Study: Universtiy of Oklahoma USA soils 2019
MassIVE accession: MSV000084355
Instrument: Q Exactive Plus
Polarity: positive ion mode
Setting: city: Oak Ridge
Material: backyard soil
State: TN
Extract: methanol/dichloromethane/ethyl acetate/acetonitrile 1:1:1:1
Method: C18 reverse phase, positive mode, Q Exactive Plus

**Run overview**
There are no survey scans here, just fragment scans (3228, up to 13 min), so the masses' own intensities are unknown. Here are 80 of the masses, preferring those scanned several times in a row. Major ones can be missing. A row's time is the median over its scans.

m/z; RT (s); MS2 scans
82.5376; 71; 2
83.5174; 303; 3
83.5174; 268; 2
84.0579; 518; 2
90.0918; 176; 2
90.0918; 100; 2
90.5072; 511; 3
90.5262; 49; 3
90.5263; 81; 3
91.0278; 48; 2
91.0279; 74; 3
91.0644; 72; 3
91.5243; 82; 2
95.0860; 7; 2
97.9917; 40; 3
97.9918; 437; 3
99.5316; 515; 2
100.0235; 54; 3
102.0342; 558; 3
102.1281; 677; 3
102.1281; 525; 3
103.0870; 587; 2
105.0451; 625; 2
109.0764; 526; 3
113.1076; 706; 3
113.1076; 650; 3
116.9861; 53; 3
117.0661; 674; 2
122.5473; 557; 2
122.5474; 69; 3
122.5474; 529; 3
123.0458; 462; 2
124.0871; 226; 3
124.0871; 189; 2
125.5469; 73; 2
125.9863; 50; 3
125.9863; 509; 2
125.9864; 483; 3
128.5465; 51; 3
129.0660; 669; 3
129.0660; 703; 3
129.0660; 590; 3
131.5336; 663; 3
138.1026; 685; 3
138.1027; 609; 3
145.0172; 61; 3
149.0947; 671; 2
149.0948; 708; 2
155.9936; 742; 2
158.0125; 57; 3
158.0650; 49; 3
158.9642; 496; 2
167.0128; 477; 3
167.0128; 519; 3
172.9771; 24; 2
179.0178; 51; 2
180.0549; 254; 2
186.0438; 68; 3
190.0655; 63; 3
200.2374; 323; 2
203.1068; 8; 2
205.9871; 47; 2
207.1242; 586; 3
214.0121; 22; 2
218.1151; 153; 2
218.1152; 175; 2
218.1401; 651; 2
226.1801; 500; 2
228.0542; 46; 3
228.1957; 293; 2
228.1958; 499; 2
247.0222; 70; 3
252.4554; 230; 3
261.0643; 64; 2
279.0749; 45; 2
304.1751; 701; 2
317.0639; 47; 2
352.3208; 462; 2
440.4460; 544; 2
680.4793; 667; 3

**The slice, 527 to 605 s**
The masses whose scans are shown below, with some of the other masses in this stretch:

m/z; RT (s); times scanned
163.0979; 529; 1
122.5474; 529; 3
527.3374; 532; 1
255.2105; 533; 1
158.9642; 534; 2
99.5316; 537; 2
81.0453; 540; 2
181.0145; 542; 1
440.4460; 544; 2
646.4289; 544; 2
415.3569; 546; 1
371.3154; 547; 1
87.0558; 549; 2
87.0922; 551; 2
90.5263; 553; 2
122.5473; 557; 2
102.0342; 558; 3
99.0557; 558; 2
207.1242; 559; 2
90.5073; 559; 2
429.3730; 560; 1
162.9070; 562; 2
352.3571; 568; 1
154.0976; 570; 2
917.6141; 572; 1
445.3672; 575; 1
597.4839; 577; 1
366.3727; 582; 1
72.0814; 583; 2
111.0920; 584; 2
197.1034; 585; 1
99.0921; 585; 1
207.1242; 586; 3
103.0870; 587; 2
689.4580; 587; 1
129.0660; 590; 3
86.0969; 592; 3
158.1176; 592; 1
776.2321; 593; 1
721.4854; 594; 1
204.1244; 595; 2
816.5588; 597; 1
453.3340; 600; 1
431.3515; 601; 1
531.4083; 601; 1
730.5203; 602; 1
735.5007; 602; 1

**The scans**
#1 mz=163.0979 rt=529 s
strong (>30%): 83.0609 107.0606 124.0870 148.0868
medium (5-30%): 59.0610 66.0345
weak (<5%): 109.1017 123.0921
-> Ion formula C8H11N4+; adduct and structure open. Estimated probability 0.96.
Annotated peaks: 124.0870 C6H10N3+ (C2HN lost); 107.0606 C6H7N2+ (C2H4N2 lost); 83.0609 C4H7N2+ (C4H4N2 lost); 66.0345 C4H4N+ (C4H7N3 lost); 59.0610 C2H7N2+

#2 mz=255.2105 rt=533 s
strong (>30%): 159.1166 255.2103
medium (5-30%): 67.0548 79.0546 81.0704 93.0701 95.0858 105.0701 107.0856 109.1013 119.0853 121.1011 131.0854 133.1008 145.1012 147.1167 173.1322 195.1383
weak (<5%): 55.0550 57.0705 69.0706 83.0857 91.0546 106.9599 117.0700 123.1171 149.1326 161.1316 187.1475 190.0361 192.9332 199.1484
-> Ion formula C19H27+; adduct and structure open. Estimated probability 1.00. Likely class: Steroids and steroid derivatives.
Annotated peaks: 255.2103 C19H27+ precursor; 199.1484 C15H19+ (C4H8 lost); 187.1475 C14H19+ (C5H8 lost); 173.1322 C13H17+ (C6H10 lost); 159.1166 C12H15+ (C7H12 lost); 149.1326 C11H17+; 147.1167 C11H15+; 145.1012 C11H13+; 133.1008 C10H13+; 131.0854 C10H11+; 123.1171 C9H15+; 121.1011 C9H13+; 119.0853 C9H11+; 117.0700 C9H9+; 109.1013 C8H13+; 107.0856 C8H11+; 105.0701 C8H9+; 95.0858 C7H11+; 93.0701 C7H9+; 91.0546 C7H7+; 83.0857 C6H11+; 81.0704 C6H9+; 79.0546 C6H7+; 69.0706 C5H9+; 67.0548 C5H7+; 57.0705 C4H9+; 55.0550 C4H7+

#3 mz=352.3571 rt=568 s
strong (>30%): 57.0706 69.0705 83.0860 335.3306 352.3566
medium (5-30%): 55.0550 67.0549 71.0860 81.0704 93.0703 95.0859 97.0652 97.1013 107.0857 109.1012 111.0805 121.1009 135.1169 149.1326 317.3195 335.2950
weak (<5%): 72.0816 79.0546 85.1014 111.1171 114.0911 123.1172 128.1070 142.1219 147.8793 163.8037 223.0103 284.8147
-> Ion formula C23H46NO+; adduct and structure open. Estimated probability 0.99. Likely class: Fatty Acyls.
Annotated peaks: 352.3566 C23H46NO+ precursor; 335.3306 C23H43O+ (NH3 lost); 317.3195 C23H41+ (H2O + NH3 lost); 149.1326 C11H17+; 135.1169 C10H15+; 128.1070 C7H14NO+; 123.1172 C9H15+; 121.1009 C9H13+; 114.0911 C6H12NO+; 111.1171 C8H15+; 111.0805 C7H11O+; 109.1012 C8H13+; 107.0857 C8H11+; 97.1013 C7H13+; 97.0652 C6H9O+; 95.0859 C7H11+; 93.0703 C7H9+; 85.1014 C6H13+; 83.0860 C6H11+; 81.0704 C6H9+; 79.0546 C6H7+; 72.0816 C4H10N+; 71.0860 C5H11+; 69.0705 C5H9+; 67.0549 C5H7+; 57.0706 C4H9+; 55.0550 C4H7+

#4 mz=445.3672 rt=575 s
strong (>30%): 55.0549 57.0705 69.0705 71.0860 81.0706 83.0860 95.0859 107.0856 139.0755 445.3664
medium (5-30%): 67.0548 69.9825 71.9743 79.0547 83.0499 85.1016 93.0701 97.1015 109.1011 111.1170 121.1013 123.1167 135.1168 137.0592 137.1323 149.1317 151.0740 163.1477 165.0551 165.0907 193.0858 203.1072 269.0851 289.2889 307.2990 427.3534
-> Ion formula C29H49O3+; adduct and structure open. Estimated probability 0.98.
Annotated peaks: 445.3664 C29H49O3+ precursor; 307.2990 C21H39O+; 289.2889 C21H37+; 203.1072 C13H15O2+; 193.0858 C11H13O3+; 165.0907 C10H13O2+; 165.0551 C9H9O3+; 163.1477 C12H19+; 139.0755 C8H11O2+; 137.1323 C10H17+; 137.0592 C8H9O2+; 135.1168 C10H15+; 123.1167 C9H15+; 121.1013 C9H13+; 111.1170 C8H15+; 109.1011 C8H13+; 107.0856 C8H11+; 97.1015 C7H13+; 95.0859 C7H11+; 93.0701 C7H9+; 85.1016 C6H13+; 83.0860 C6H11+; 83.0499 C5H7O+; 81.0706 C6H9+; 79.0547 C6H7+; 71.0860 C5H11+; 69.0705 C5H9+; 67.0548 C5H7+; 57.0705 C4H9+; 55.0549 C4H7+

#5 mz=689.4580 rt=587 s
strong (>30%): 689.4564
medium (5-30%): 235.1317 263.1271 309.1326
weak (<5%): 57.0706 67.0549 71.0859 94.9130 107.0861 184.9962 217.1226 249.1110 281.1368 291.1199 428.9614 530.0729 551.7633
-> By mass alone: 107.0861 C8H11+, 71.0859 C5H11+, 67.0549 C5H7+, 57.0706 C4H9+. Formula candidates: C38H66NaO9+ 0.10. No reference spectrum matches.

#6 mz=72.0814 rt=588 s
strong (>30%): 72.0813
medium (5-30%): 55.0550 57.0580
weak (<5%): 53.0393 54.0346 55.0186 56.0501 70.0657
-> Ion C4H10N+, likely [M+H]+ of C4H9N; structure open. Estimated probability 0.90.
Annotated peaks: 72.0813 C4H10N+ precursor; 56.0501 C3H6N+ (CH4 lost); 55.0550 C4H7+ (NH3 lost)
Chance of each structure: Pyrrolidine, C1CCNC1 as [M+H]+: 0.42; 1-amino-2-methylpropan-2-ol, CC(C)(O)CN as [M+H-H2O]+: 0.05; none of these: 0.53

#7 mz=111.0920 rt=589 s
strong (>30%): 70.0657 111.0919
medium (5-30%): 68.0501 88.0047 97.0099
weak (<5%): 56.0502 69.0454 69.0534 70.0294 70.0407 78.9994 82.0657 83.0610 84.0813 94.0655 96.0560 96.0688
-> Ion formula C6H11N2+; adduct and structure open.

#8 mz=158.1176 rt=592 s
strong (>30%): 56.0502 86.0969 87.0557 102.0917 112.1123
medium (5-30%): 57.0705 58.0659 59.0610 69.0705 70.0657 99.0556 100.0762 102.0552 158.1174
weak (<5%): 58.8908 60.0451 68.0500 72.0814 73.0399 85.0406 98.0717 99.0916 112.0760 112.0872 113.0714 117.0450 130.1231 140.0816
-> Ion C8H16NO2+, likely [M+H]+ of C8H15NO2; structure open. Estimated probability 0.85.
Annotated peaks: 158.1174 C8H16NO2+ precursor; 112.1123 C7H14N+ (CH2O2 lost); 102.0917 C5H12NO+ (C3H4O lost); 102.0552 C4H8NO2+ (C4H8 lost); 100.0762 C5H10NO+ (C3H6O lost); 86.0969 C5H12N+ (C3H4O2 lost); 70.0657 C4H8N+ (C4H8O2 lost); 69.0705 C5H9+ (C3H7NO2 lost); 60.0451 C2H6NO+ (C6H10O lost); 58.0659 C3H8N+; 57.0705 C4H9+; 56.0502 C3H6N+
Chance of each structure for C8H15NO2 [M+H]+: 2-(ethenylamino)-4-methylpentanoic acid, C=CNC(CC(C)C)C(=O)O: 0.13; 2-methyl-4-(2-methylpropyl)-1,3-oxazolidin-5-one, CC(C)CC1NC(C)OC1=O: 0.04; none of these: 0.83

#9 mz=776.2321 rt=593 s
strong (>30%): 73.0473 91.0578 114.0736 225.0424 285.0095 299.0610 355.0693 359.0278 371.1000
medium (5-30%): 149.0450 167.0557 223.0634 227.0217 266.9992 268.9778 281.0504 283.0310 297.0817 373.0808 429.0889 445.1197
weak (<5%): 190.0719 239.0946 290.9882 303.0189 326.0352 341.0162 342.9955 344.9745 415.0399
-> Likely siloxane background ion. Estimated probability 0.95.

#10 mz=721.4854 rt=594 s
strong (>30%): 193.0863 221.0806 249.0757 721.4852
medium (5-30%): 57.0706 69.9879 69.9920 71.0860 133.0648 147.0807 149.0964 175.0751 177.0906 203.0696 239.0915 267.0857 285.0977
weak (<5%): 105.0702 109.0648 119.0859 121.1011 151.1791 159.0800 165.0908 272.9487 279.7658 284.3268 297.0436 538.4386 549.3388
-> By mass alone: 119.0859 C9H11+, 105.0702 C8H9+, 71.0860 C5H11+, 57.0706 C4H9+. No confident formula. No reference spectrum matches.

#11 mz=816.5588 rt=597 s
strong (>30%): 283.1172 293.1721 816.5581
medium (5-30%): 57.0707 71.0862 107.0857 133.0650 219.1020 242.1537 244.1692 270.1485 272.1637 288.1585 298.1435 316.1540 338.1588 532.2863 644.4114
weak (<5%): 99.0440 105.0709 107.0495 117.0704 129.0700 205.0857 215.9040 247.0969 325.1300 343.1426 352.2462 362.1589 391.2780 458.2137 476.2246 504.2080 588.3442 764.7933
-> By mass alone: 129.0700 C10H9+, 117.0704 C9H9+, 107.0857 C8H11+, 105.0709 C8H9+, 71.0862 C5H11+, 57.0707 C4H9+. No confident formula. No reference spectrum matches.

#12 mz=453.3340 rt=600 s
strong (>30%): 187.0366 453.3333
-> Best ion formula, uncertain: C28H46NaO3+. Another ion of the same compound would help confirm this. Estimated probability 0.57.
Annotated peaks: 453.3333 C28H46NaO3+ precursor; 187.0366 C9H8NaO3+

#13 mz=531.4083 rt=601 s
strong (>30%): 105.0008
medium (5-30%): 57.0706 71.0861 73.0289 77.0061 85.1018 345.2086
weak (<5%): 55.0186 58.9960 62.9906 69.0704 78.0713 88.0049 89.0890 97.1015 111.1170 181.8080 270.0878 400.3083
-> [M+H]+ of C30H58O5S; probably CCCCCCCCCCCCOC(=O)CCSCCC(=O)OCCCCCCC(O)CCCCC or a near isomer. Estimated probability 0.86.
Annotated peaks: 345.2086 C18H33O4S+; 111.1170 C8H15+; 105.0008 C3H5O2S+; 97.1015 C7H13+; 85.1018 C6H13+; 77.0061 C2H5OS+; 73.0289 C3H5O2+; 71.0861 C5H11+; 69.0704 C5H9+; 57.0706 C4H9+

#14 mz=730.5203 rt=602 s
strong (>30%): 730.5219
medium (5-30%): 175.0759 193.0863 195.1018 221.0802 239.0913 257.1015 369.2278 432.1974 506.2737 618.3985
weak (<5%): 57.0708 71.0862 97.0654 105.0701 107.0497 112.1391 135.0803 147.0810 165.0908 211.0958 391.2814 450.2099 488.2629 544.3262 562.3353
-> By mass alone: 107.0497 C7H7O+, 105.0701 C8H9+, 97.0654 C6H9O+, 71.0862 C5H11+, 57.0708 C4H9+. No confident formula. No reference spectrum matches.

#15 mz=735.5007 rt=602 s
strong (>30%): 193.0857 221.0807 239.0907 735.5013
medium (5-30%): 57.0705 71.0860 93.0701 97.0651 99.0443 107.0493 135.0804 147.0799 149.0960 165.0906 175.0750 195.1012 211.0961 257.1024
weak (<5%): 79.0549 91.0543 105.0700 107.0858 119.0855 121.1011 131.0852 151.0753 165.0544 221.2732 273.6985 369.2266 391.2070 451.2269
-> By mass alone: 131.0852 C10H11+, 121.1011 C9H13+, 119.0855 C9H11+, 107.0858 C8H11+, 93.0701 C7H9+, 91.0543 C7H7+, 79.0549 C6H7+, 71.0860 C5H11+, 57.0705 C4H9+. No confident formula. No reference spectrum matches.

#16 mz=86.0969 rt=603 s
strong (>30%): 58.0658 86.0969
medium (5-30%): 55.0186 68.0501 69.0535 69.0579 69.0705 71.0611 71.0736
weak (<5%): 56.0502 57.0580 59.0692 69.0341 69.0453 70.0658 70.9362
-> Ion C5H12N+, likely [M+H]+ of C5H11N; structure open. Estimated probability 0.78. Likely class: Organonitrogen compounds.
Annotated peaks: 86.0969 C5H12N+ precursor; 70.0658 C4H8N+ (CH4 lost); 69.0705 C5H9+ (NH3 lost); 58.0658 C3H8N+ (C2H4 lost)
Chance of each structure for C5H11N [M+H]+: pentan-3-imine, CCC(=N)CC: 0.06; pentan-2-imine, CCCC(C)=N: 0.04; none of these: 0.90

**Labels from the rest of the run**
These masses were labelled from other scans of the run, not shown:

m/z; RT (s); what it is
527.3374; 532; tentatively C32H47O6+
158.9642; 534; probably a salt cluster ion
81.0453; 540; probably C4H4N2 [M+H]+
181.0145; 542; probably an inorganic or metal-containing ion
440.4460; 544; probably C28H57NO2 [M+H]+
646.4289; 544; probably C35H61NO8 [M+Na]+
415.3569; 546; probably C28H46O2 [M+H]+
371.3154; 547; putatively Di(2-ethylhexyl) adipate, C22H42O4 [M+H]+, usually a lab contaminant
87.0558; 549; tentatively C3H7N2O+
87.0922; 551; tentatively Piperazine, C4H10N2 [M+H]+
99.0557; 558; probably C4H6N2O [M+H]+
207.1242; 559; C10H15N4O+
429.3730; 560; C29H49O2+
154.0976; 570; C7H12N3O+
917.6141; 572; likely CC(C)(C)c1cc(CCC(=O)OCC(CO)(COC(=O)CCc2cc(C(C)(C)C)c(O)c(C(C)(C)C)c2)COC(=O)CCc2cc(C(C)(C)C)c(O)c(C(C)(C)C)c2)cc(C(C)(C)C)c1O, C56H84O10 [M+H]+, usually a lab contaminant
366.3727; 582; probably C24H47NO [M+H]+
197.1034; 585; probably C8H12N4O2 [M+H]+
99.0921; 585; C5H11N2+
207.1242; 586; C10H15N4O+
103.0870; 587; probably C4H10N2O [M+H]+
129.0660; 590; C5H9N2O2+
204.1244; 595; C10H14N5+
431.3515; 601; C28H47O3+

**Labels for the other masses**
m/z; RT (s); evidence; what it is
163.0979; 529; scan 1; C8H11N4+
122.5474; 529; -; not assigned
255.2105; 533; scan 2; C19H27+
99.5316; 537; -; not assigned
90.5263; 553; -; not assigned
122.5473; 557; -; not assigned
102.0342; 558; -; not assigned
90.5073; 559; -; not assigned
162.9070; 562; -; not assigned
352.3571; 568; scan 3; C23H46NO+
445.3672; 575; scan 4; C29H49O3+
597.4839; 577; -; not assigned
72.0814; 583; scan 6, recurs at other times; probably C4H9N [M+H]+ (perhaps background, or a peak's tail)
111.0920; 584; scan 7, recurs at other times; probably C6H11N2+ (perhaps background, or a peak's tail)
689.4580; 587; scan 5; not assigned
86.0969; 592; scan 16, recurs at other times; probably C5H11N [M+H]+ (perhaps background, or a peak's tail)
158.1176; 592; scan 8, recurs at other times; probably C8H15NO2 [M+H]+ (perhaps background, or a peak's tail)
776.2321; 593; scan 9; probably a siloxane background ion
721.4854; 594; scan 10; not assigned
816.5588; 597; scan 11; not assigned
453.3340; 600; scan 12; tentatively C28H46NaO3+
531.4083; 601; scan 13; likely CCCCCCCCCCCCOC(=O)CCSCCC(=O)OCCCCCCC(O)CCCCC or an isomer, C30H58O5S [M+H]+, usually a lab contaminant
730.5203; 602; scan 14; not assigned
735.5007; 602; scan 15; not assigned